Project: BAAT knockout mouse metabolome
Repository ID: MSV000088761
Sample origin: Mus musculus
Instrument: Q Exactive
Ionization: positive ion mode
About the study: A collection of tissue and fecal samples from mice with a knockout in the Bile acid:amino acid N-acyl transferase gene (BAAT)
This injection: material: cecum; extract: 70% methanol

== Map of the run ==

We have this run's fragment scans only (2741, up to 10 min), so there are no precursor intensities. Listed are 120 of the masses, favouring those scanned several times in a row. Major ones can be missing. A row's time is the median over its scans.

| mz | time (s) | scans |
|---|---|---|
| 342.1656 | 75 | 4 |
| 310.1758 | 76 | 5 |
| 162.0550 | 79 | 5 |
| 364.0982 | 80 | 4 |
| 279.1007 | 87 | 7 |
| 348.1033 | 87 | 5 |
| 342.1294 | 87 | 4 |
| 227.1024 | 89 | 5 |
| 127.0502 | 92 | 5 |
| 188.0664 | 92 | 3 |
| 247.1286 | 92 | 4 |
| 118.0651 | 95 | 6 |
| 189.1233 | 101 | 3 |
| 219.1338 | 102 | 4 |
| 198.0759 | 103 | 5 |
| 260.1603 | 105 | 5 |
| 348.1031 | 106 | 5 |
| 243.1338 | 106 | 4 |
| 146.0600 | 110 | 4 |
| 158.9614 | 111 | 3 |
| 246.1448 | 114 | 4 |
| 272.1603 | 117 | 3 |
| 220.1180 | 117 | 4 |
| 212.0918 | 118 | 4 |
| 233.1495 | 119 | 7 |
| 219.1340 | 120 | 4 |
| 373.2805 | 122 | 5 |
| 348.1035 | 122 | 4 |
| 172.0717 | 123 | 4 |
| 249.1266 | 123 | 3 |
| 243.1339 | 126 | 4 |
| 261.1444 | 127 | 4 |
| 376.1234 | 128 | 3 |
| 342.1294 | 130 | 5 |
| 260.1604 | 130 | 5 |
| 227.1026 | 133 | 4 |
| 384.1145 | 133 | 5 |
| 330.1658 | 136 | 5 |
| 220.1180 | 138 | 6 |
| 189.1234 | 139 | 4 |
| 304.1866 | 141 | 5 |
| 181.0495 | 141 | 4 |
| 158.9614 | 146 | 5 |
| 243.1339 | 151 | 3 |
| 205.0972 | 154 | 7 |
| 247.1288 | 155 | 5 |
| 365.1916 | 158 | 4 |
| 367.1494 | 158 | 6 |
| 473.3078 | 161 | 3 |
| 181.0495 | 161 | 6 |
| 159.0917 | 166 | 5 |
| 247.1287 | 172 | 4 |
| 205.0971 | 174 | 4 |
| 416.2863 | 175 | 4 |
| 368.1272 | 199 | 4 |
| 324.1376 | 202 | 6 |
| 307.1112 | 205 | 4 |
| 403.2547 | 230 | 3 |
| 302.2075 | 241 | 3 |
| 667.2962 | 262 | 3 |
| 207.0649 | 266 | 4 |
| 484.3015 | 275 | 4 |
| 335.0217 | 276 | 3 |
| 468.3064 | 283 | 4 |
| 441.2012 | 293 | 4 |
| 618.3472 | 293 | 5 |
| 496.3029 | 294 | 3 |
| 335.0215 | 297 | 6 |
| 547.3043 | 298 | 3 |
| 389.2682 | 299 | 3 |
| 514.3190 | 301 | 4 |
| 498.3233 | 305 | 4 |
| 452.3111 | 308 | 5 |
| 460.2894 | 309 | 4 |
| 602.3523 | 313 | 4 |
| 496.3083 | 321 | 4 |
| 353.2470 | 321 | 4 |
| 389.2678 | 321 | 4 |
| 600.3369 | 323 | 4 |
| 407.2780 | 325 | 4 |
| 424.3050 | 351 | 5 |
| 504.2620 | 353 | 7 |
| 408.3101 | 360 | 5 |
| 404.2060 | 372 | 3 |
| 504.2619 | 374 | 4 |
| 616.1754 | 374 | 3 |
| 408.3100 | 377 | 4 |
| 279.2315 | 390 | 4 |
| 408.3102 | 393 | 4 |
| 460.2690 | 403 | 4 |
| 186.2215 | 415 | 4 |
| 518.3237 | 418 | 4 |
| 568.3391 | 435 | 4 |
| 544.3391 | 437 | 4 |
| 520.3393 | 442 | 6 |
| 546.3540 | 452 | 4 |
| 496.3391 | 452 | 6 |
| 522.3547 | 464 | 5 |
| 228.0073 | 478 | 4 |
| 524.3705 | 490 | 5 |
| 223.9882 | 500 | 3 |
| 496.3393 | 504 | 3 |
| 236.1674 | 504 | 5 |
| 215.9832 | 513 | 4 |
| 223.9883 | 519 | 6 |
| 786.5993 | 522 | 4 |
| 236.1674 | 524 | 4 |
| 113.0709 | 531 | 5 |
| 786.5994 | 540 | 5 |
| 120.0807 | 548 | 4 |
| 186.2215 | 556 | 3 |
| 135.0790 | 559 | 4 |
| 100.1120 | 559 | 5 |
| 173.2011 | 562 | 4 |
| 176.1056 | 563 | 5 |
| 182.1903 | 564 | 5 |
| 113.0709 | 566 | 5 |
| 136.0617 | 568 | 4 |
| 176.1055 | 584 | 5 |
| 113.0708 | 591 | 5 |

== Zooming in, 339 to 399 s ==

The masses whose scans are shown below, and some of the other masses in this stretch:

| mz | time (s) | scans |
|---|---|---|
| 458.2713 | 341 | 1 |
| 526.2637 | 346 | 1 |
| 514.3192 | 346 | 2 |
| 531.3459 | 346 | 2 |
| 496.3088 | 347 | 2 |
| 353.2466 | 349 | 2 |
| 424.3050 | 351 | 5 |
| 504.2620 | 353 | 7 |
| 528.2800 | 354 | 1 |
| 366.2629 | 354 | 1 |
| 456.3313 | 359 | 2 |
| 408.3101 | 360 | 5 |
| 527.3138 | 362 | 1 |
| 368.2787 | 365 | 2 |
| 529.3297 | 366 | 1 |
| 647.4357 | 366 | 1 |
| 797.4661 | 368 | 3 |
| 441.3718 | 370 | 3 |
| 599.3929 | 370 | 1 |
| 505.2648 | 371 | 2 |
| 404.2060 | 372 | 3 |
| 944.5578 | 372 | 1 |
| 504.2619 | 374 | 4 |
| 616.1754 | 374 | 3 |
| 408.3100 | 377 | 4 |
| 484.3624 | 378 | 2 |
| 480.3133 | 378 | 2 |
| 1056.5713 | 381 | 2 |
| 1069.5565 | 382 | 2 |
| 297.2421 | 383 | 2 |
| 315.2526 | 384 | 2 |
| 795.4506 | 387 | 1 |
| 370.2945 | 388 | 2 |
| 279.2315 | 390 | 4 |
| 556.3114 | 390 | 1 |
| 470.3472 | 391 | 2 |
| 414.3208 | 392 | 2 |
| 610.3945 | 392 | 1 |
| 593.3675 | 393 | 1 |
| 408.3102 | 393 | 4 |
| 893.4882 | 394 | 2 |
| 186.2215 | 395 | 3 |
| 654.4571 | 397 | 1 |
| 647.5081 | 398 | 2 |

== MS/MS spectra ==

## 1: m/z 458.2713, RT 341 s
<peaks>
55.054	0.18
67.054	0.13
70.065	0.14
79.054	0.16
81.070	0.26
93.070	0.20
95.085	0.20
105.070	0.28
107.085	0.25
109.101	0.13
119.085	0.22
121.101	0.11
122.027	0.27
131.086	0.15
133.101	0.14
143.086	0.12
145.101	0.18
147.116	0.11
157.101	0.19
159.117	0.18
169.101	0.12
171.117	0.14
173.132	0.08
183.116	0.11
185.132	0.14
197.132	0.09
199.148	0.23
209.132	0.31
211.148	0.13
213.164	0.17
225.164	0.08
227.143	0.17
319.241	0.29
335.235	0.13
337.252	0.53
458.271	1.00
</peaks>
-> Best ion formula, uncertain: C27H40NO3S+.
Annotated peaks:
  458.271 = precursor
  337.252 = C24H33O+
  319.241 = C24H31+
  227.143 = C16H19O+
  225.164 = C17H21+
  213.164 = C16H21+
  211.148 = C16H19+
  209.132 = C16H17+
  199.148 = C15H19+
  197.132 = C15H17+
  185.132 = C14H17+
  183.116 = C14H15+
  173.132 = C13H17+
  171.117 = C13H15+
  169.101 = C13H13+
  159.117 = C12H15+
  157.101 = C12H13+
  147.116 = C11H15+
  145.101 = C11H13+
  143.086 = C11H11+
  133.101 = C10H13+
  131.086 = C10H11+
  122.027 = C3H8NO2S+
  121.101 = C9H13+
  119.085 = C9H11+
  109.101 = C8H13+
  107.085 = C8H11+
  105.070 = C8H9+
  95.085 = C7H11+
  93.070 = C7H9+
  81.070 = C6H9+
  79.054 = C6H7+
  70.065 = C4H8N+
  67.054 = C5H7+
  55.054 = C4H7+

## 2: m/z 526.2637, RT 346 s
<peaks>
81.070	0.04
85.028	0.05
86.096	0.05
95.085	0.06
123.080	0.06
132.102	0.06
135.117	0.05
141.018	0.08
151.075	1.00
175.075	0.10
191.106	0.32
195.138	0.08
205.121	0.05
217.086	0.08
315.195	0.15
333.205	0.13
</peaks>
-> Ion C26H40NO10+, likely [M+NH4]+ of C26H36O10; structure open. Class: Organooxygen compounds.
Annotated peaks:
  333.205 = C20H29O4+
  315.195 = C20H27O3+
  217.086 = C13H13O3+
  195.138 = C12H19O2+
  191.106 = C12H15O2+
  175.075 = C11H11O2+
  151.075 = C9H11O2+
  141.018 = C6H5O4+
  135.117 = C10H15+
  123.080 = C8H11O+
  95.085 = C7H11+
  85.028 = C4H5O2+
  81.070 = C6H9+

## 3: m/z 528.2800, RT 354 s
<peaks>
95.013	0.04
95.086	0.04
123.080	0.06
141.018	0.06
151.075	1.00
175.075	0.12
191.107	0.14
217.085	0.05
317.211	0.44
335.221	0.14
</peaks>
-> Ion C26H42NO10+, likely [M+NH4]+ of C26H38O10; structure open. Class: Organooxygen compounds.
Annotated peaks:
  335.221 = C20H31O4+
  317.211 = C20H29O3+
  217.085 = C13H13O3+
  191.107 = C12H15O2+
  175.075 = C11H11O2+
  151.075 = C9H11O2+
  141.018 = C6H5O4+
  123.080 = C8H11O+
  95.086 = C7H11+
  95.013 = C5H3O2+

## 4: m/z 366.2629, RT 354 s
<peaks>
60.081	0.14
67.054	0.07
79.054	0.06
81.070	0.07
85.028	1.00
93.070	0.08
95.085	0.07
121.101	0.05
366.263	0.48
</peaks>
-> CAR 14:3, C21H35NO4, [M+H]+; acylcarnitine by its class-specific fragments.
Annotated peaks:
  366.263 = precursor
  121.101 = C9H13+
  95.085 = C7H11+
  93.070 = C7H9+
  85.028 = C4H5O2+
  81.070 = C6H9+
  79.054 = C6H7+
  67.054 = C5H7+
  60.081 = C3H10N+

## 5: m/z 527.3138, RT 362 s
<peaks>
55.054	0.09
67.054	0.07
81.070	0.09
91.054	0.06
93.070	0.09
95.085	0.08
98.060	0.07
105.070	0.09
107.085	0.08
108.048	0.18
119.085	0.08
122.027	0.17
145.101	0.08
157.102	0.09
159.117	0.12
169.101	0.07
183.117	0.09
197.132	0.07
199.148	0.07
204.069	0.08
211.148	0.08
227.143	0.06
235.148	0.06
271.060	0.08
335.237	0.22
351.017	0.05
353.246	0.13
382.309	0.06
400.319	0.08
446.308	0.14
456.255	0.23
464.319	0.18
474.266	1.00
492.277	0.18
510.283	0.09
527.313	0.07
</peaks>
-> Ion C27H47N2O6S+, likely [M+NH4]+ of C27H43NO6S; structure open. Class: Steroids and steroid derivatives.
Structure candidates for C27H43NO6S [M+NH4]+, most likely first:
  CC(CCC(=O)NC(CS)C(=O)O)C1CCC2C3C(O)CC4CC(=O)CCC4(C)C3CC(O)C12C (in silico) (0.14)
  something else (0.86)
Annotated peaks:
  527.313 = precursor
  492.277 = C27H42NO5S+ loss of H2O + NH3
  474.266 = C27H40NO4S+ loss of 2 H2O + NH3
  456.255 = C27H38NO3S+
  400.319 = C26H42NO2+
  382.309 = C26H40NO+
  271.060 = C15H11O5+
  235.148 = C18H19+
  227.143 = C16H19O+
  211.148 = C16H19+
  204.069 = C8H14NO3S+
  199.148 = C15H19+
  197.132 = C15H17+
  183.117 = C14H15+
  169.101 = C13H13+
  159.117 = C12H15+
  157.102 = C12H13+
  145.101 = C11H13+
  122.027 = C3H8NO2S+
  119.085 = C9H11+
  108.048 = C3H10NOS+
  107.085 = C8H11+
  105.070 = C8H9+
  98.060 = C5H8NO+
  95.085 = C7H11+
  93.070 = C7H9+
  91.054 = C7H7+
  81.070 = C6H9+
  67.054 = C5H7+
  55.054 = C4H7+

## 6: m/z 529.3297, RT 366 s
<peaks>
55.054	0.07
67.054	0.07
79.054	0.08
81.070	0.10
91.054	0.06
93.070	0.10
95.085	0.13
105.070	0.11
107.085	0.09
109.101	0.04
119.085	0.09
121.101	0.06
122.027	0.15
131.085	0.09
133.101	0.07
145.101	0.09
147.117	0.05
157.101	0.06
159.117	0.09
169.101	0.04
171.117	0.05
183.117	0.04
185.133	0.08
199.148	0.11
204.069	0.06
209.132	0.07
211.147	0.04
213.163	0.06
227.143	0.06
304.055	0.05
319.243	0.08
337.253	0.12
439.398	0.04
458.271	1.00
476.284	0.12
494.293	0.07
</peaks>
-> Formula C27H45NO6S, ion [M+NH4]+. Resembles Cys-CA (CC(CCC(=O)NC(CS)C(=O)O)C1CCC2C3C(O)CC4CC(O)CCC4(C)C3CC(O)C12C) but not peak for peak; possibly an isomer.
Annotated peaks:
  494.293 = C27H44NO5S+ loss of H2O + NH3
  476.284 = C27H42NO4S+ loss of 2 H2O + NH3
  458.271 = C27H40NO3S+
  319.243 = C24H31+
  227.143 = C16H19O+
  213.163 = C16H21+
  204.069 = C8H14NO3S+
  199.148 = C15H19+
  185.133 = C14H17+
  171.117 = C13H15+
  169.101 = C13H13+
  159.117 = C12H15+
  157.101 = C12H13+
  145.101 = C11H13+
  122.027 = C3H8NO2S+
  121.101 = C9H13+
  119.085 = C9H11+
  107.085 = C8H11+

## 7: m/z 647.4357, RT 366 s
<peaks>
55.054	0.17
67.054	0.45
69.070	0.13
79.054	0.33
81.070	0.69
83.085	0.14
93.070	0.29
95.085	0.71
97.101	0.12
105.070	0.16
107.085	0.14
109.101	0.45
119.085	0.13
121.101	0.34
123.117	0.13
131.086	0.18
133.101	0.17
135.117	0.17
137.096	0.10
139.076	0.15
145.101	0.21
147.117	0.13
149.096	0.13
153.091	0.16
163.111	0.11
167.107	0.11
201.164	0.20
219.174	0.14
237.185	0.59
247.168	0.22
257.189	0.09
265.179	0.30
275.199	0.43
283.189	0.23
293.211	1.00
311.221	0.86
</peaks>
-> Ranked ion formulas (unconfirmed): C34H63O11+ 0.79. If right, neutral C34H62O11, [M+H]+. Assuming C34H63O11+: peaks explained: 311.221 C18H31O4+, 293.211 C18H29O3+, 283.189 C16H27O4+, 275.199 C18H27O2+, 265.179 C16H25O3+, 257.189 C18H25O+, 247.168 C16H23O2+, 237.185 C15H25O2+, 219.174 C15H23O+, 201.164 C15H21+, 167.107 C10H15O2+, 163.111 C11H15O+, 153.091 C9H13O2+, 149.096 C10H13O+, 147.117 C11H15+, 145.101 C11H13+, 139.076 C8H11O2+, 137.096 C9H13O+, 135.117 C10H15+, 133.101 C10H13+, 131.086 C10H11+, 123.117 C9H15+, 121.101 C9H13+, 119.085 C9H11+, 109.101 C8H13+, 107.085 C8H11+, 105.070 C8H9+, 97.101 C7H13+, 95.085 C7H11+, 93.070 C7H9+, 83.085 C6H11+, 81.070 C6H9+, 79.054 C6H7+, 69.070 C5H9+, 67.054 C5H7+, 55.054 C4H7+.

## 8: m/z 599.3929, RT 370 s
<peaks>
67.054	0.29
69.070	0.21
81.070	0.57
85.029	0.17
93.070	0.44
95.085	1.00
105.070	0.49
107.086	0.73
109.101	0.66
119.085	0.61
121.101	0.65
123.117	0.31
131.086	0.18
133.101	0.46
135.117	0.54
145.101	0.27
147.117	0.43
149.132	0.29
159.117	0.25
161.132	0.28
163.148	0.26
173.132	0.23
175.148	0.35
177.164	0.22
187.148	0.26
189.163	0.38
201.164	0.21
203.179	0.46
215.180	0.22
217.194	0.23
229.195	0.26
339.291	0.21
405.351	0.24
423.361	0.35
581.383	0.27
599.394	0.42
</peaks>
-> Ion formula C36H55O7+; adduct and structure open.
Annotated peaks:
  599.394 = precursor
  581.383 = C36H53O6+ loss of H2O
  423.361 = C30H47O+
  405.351 = C30H45+
  229.195 = C17H25+
  217.194 = C16H25+
  215.180 = C16H23+
  203.179 = C15H23+
  201.164 = C15H21+
  189.163 = C14H21+
  187.148 = C14H19+
  177.164 = C13H21+
  175.148 = C13H19+
  173.132 = C13H17+
  163.148 = C12H19+
  161.132 = C12H17+
  159.117 = C12H15+
  149.132 = C11H17+
  147.117 = C11H15+
  145.101 = C11H13+
  135.117 = C10H15+
  133.101 = C10H13+
  131.086 = C10H11+
  123.117 = C9H15+
  121.101 = C9H13+
  119.085 = C9H11+
  109.101 = C8H13+
  107.086 = C8H11+
  105.070 = C8H9+
  95.085 = C7H11+
  93.070 = C7H9+
  85.029 = C4H5O2+
  81.070 = C6H9+
  69.070 = C5H9+
  67.054 = C5H7+

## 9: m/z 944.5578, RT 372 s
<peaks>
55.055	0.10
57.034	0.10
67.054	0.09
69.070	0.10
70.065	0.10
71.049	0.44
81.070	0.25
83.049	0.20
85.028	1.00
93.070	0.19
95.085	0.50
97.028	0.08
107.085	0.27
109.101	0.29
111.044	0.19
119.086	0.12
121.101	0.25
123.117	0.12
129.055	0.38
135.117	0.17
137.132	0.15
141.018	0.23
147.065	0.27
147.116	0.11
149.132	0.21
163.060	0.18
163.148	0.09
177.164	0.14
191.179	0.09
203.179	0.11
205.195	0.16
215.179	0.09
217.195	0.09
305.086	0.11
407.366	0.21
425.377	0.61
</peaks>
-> Ion formula C48H82NO17+; adduct and structure open. Class: Organooxygen compounds.
Annotated peaks:
  425.377 = C30H49O+
  407.366 = C30H47+
  305.086 = C12H17O9+
  217.195 = C16H25+
  215.179 = C16H23+
  205.195 = C15H25+
  203.179 = C15H23+
  191.179 = C14H23+
  177.164 = C13H21+
  163.148 = C12H19+
  163.060 = C6H11O5+
  149.132 = C11H17+
  147.116 = C11H15+
  147.065 = C6H11O4+
  141.018 = C6H5O4+
  137.132 = C10H17+
  135.117 = C10H15+
  129.055 = C6H9O3+
  123.117 = C9H15+
  121.101 = C9H13+
  119.086 = C9H11+
  111.044 = C6H7O2+
  109.101 = C8H13+
  107.085 = C8H11+
  97.028 = C5H5O2+
  95.085 = C7H11+
  93.070 = C7H9+
  85.028 = C4H5O2+
  83.049 = C5H7O+
  81.070 = C6H9+
  71.049 = C4H7O+
  69.070 = C5H9+
  67.054 = C5H7+
  57.034 = C3H5O+
  55.055 = C4H7+

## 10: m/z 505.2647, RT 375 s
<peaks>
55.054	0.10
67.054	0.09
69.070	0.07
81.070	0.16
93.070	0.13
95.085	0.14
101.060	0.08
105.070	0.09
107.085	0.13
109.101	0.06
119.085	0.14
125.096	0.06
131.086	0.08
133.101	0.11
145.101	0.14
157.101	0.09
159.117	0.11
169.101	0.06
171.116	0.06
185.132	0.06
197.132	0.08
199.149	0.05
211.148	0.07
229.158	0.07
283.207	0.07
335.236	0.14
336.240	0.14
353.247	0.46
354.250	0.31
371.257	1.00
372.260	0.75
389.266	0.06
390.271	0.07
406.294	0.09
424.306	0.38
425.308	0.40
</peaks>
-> Best ion formula, uncertain: C24H42NO8S+. The selected precursor is its M+1 isotope peak.

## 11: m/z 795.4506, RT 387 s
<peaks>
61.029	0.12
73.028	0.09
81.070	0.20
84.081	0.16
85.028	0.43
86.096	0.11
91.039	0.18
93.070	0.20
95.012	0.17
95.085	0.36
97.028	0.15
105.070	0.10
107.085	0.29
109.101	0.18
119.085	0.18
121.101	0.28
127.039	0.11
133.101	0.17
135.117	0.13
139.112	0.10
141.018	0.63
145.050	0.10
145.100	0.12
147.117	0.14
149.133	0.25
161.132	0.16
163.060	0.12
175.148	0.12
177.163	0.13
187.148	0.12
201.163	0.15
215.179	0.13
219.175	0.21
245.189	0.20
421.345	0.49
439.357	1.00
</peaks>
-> Low-mass fragments fit 161.132 C12H17+, 149.133 C11H17+, 147.117 C11H15+, 145.100 C11H13+, 145.050 C6H9O4+, 141.018 C6H5O4+, 139.112 C9H15O+, 135.117 C10H15+, 133.101 C10H13+, 127.039 C6H7O3+, 121.101 C9H13+, 119.085 C9H11+, 109.101 C8H13+, 107.085 C8H11+, 105.070 C8H9+, 97.028 C5H5O2+, 95.085 C7H11+, 95.012 C5H3O2+, 93.070 C7H9+, 91.039 C3H7O3+, 86.096 C5H12N+, 85.028 C4H5O2+, 84.081 C5H10N+, 81.070 C6H9+, 73.028 C3H5O2+, 61.029 C2H5O2+.

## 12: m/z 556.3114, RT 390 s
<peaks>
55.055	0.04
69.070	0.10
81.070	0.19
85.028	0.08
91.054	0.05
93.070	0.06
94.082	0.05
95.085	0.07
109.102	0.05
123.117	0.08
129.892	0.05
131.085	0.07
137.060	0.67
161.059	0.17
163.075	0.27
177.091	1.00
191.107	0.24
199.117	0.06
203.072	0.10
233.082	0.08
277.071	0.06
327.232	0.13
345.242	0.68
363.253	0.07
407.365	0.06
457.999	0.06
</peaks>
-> Ion C28H46NO10+, likely [M+NH4]+ of C28H42O10; structure open.
Annotated peaks:
  363.253 = C22H35O4+
  345.242 = C22H33O3+
  327.232 = C22H31O2+
  277.071 = C14H13O6+
  203.072 = C15H9N+•
  191.107 = C12H15O2+
  177.091 = C11H13O2+
  163.075 = C10H11O2+
  161.059 = C10H9O2+
  137.060 = C8H9O2+
  131.085 = C10H11+
  123.117 = C9H15+
  109.102 = C8H13+
  95.085 = C7H11+
  93.070 = C7H9+
  91.054 = C7H7+
  85.028 = C4H5O2+
  81.070 = C6H9+
  69.070 = C5H9+
  55.055 = C4H7+

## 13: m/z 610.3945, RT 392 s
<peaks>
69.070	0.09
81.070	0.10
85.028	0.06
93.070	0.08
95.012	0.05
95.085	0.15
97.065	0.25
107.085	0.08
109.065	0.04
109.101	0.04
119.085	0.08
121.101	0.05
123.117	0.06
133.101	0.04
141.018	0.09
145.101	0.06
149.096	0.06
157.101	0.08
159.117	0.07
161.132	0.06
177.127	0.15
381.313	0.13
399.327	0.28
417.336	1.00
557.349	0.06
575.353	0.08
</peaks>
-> Ion C33H56NO9+, likely [M+NH4]+ of C33H52O9; structure open. Class: Steroids and steroid derivatives.
Annotated peaks:
  557.349 = C33H49O7+ loss of 2 H2O + NH3
  417.336 = C27H45O3+
  399.327 = C27H43O2+
  381.313 = C27H41O+
  177.127 = C12H17O+
  161.132 = C12H17+
  159.117 = C12H15+
  157.101 = C12H13+
  149.096 = C10H13O+
  145.101 = C11H13+
  141.018 = C6H5O4+
  133.101 = C10H13+
  123.117 = C9H15+
  121.101 = C9H13+
  119.085 = C9H11+
  109.101 = C8H13+
  109.065 = C7H9O+
  107.085 = C8H11+
  97.065 = C6H9O+
  95.085 = C7H11+
  95.012 = C5H3O2+
  93.070 = C7H9+
  85.028 = C4H5O2+
  81.070 = C6H9+
  69.070 = C5H9+

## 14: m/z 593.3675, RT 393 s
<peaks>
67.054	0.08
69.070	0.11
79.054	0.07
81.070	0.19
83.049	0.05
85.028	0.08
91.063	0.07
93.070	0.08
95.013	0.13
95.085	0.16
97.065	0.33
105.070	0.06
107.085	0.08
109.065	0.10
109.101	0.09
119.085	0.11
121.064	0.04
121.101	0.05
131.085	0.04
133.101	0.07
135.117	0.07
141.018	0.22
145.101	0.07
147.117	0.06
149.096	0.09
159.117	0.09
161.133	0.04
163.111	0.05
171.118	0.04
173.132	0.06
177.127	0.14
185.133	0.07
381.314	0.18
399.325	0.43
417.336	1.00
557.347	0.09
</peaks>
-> Elutes with scan 13, and together they fit one molecule, C33H52O9, as [M+NH4]+ there and [M+H]+ here. That would make the ion C33H53O9+.
Annotated peaks:
  557.347 = C33H49O7+ loss of 2 H2O
  417.336 = C27H45O3+
  399.325 = C27H43O2+
  381.314 = C27H41O+
  185.133 = C14H17+
  177.127 = C12H17O+
  173.132 = C13H17+
  171.118 = C13H15+
  163.111 = C11H15O+
  161.133 = C12H17+
  159.117 = C12H15+
  149.096 = C10H13O+
  147.117 = C11H15+
  145.101 = C11H13+
  141.018 = C6H5O4+
  135.117 = C10H15+
  133.101 = C10H13+
  131.085 = C10H11+
  121.101 = C9H13+
  121.064 = C8H9O+
  119.085 = C9H11+
  109.101 = C8H13+
  109.065 = C7H9O+
  107.085 = C8H11+
  105.070 = C8H9+
  97.065 = C6H9O+
  95.085 = C7H11+
  95.013 = C5H3O2+
  93.070 = C7H9+
  85.028 = C4H5O2+
  83.049 = C5H7O+
  81.070 = C6H9+
  79.054 = C6H7+
  69.070 = C5H9+
  67.054 = C5H7+

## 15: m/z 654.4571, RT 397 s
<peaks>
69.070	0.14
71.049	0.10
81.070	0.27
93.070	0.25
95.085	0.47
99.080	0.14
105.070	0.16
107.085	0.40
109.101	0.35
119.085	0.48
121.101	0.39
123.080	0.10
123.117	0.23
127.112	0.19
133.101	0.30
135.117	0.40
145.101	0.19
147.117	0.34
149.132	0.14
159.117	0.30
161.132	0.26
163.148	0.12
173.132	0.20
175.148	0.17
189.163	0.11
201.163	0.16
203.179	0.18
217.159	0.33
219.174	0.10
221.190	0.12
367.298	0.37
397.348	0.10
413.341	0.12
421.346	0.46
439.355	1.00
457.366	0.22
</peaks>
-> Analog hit: Pedunculoside | CC1CCC2(C(=O)OC3OC(CO)C(O)C(O)C3O)CCC3(C)C(=CCC4C5(C)CCC(O)C(C)(CO)C5CCC43C)C2C1(C)O | [M+NH4]+ | delta -13.9793 | +H2 -O. Likely C36H60O9, observed as [M+NH4]+. Treat the relationship as a lead only.
Annotated peaks:
  457.366 = C30H49O3+
  219.174 = C15H23O+
  201.163 = C15H21+
  189.163 = C14H21+
  175.148 = C13H19+
  173.132 = C13H17+
  161.132 = C12H17+
  159.117 = C12H15+
  149.132 = C11H17+
  147.117 = C11H15+
  145.101 = C11H13+
  135.117 = C10H15+
  133.101 = C10H13+
  121.101 = C9H13+
  119.085 = C9H11+
  109.101 = C8H13+
  107.085 = C8H11+
  105.070 = C8H9+
  99.080 = C6H11O+
  95.085 = C7H11+
  93.070 = C7H9+
  81.070 = C6H9+
  71.049 = C4H7O+
  69.070 = C5H9+

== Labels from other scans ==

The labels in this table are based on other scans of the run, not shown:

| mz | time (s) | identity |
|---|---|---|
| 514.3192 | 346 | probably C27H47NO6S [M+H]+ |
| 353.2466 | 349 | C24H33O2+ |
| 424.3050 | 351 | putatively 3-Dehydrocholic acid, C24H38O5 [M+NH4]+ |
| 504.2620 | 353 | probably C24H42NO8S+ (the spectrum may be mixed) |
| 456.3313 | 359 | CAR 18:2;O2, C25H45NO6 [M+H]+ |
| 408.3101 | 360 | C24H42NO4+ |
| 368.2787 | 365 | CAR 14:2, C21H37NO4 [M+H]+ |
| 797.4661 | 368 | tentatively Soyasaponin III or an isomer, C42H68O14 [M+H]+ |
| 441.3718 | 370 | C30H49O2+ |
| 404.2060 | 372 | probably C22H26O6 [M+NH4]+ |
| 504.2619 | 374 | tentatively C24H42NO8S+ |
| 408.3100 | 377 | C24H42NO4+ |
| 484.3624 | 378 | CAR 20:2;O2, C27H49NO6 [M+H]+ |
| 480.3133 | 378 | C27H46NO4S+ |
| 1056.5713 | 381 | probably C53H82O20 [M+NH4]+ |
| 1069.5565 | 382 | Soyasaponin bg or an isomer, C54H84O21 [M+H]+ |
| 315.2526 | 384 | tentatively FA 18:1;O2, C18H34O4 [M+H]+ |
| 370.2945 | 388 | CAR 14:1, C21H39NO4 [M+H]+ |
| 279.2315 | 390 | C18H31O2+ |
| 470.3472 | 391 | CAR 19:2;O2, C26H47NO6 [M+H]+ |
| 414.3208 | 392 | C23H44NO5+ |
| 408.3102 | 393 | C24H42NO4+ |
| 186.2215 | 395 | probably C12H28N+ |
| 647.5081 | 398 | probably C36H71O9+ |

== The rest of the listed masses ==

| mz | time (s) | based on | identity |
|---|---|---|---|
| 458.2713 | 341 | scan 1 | tentatively C27H40NO3S+ |
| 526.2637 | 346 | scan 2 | probably C26H36O10 [M+NH4]+ |
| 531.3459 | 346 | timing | probably [M+NH4]+ of the molecule that gives 514.3192 (C27H47NO6S) |
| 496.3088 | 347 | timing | probably [M+H-H2O]+ of the molecule that gives 514.3192 (C27H47NO6S) |
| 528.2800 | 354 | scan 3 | probably C26H38O10 [M+NH4]+ |
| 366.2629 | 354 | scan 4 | CAR 14:3, C21H35NO4 [M+H]+ |
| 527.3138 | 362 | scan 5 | probably C27H43NO6S [M+NH4]+ |
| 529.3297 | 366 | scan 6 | tentatively Cys-CA or an isomer, C27H45NO6S [M+NH4]+ |
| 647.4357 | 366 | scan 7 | no label |
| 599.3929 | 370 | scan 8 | C36H55O7+ |
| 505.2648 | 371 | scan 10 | perhaps an isotope peak of C24H42NO8S+ |
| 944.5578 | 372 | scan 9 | C48H82NO17+ |
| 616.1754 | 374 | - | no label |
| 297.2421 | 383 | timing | probably [M+H-H2O]+ of the molecule that gives 315.2526 (tentatively FA 18:1;O2) |
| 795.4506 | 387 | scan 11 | no label |
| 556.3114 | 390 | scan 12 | probably C28H42O10 [M+NH4]+ |
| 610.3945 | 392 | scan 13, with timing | probably [M+NH4]+ of the molecule that gives 593.3675 (C33H52O9) |
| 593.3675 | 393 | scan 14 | probably C33H52O9 [M+H]+ |
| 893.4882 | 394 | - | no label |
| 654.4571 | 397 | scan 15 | probably C36H60O9 [M+NH4]+ |

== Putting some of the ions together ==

- At 346 s, 3 masses probably come from one molecule, C27H47NO6S: 514.3192 [M+H]+, 531.3459 [M+NH4]+ and 496.3088 [M+H-H2O]+.
- At 384 s, 2 masses probably come from one molecule, tentatively FA 18:1;O2 (C18H34O4): 315.2526 [M+H]+ and 297.2421 [M+H-H2O]+.
- At 393 s, 2 masses probably come from one molecule, C33H52O9: 593.3675 [M+H]+ and 610.3945 [M+NH4]+.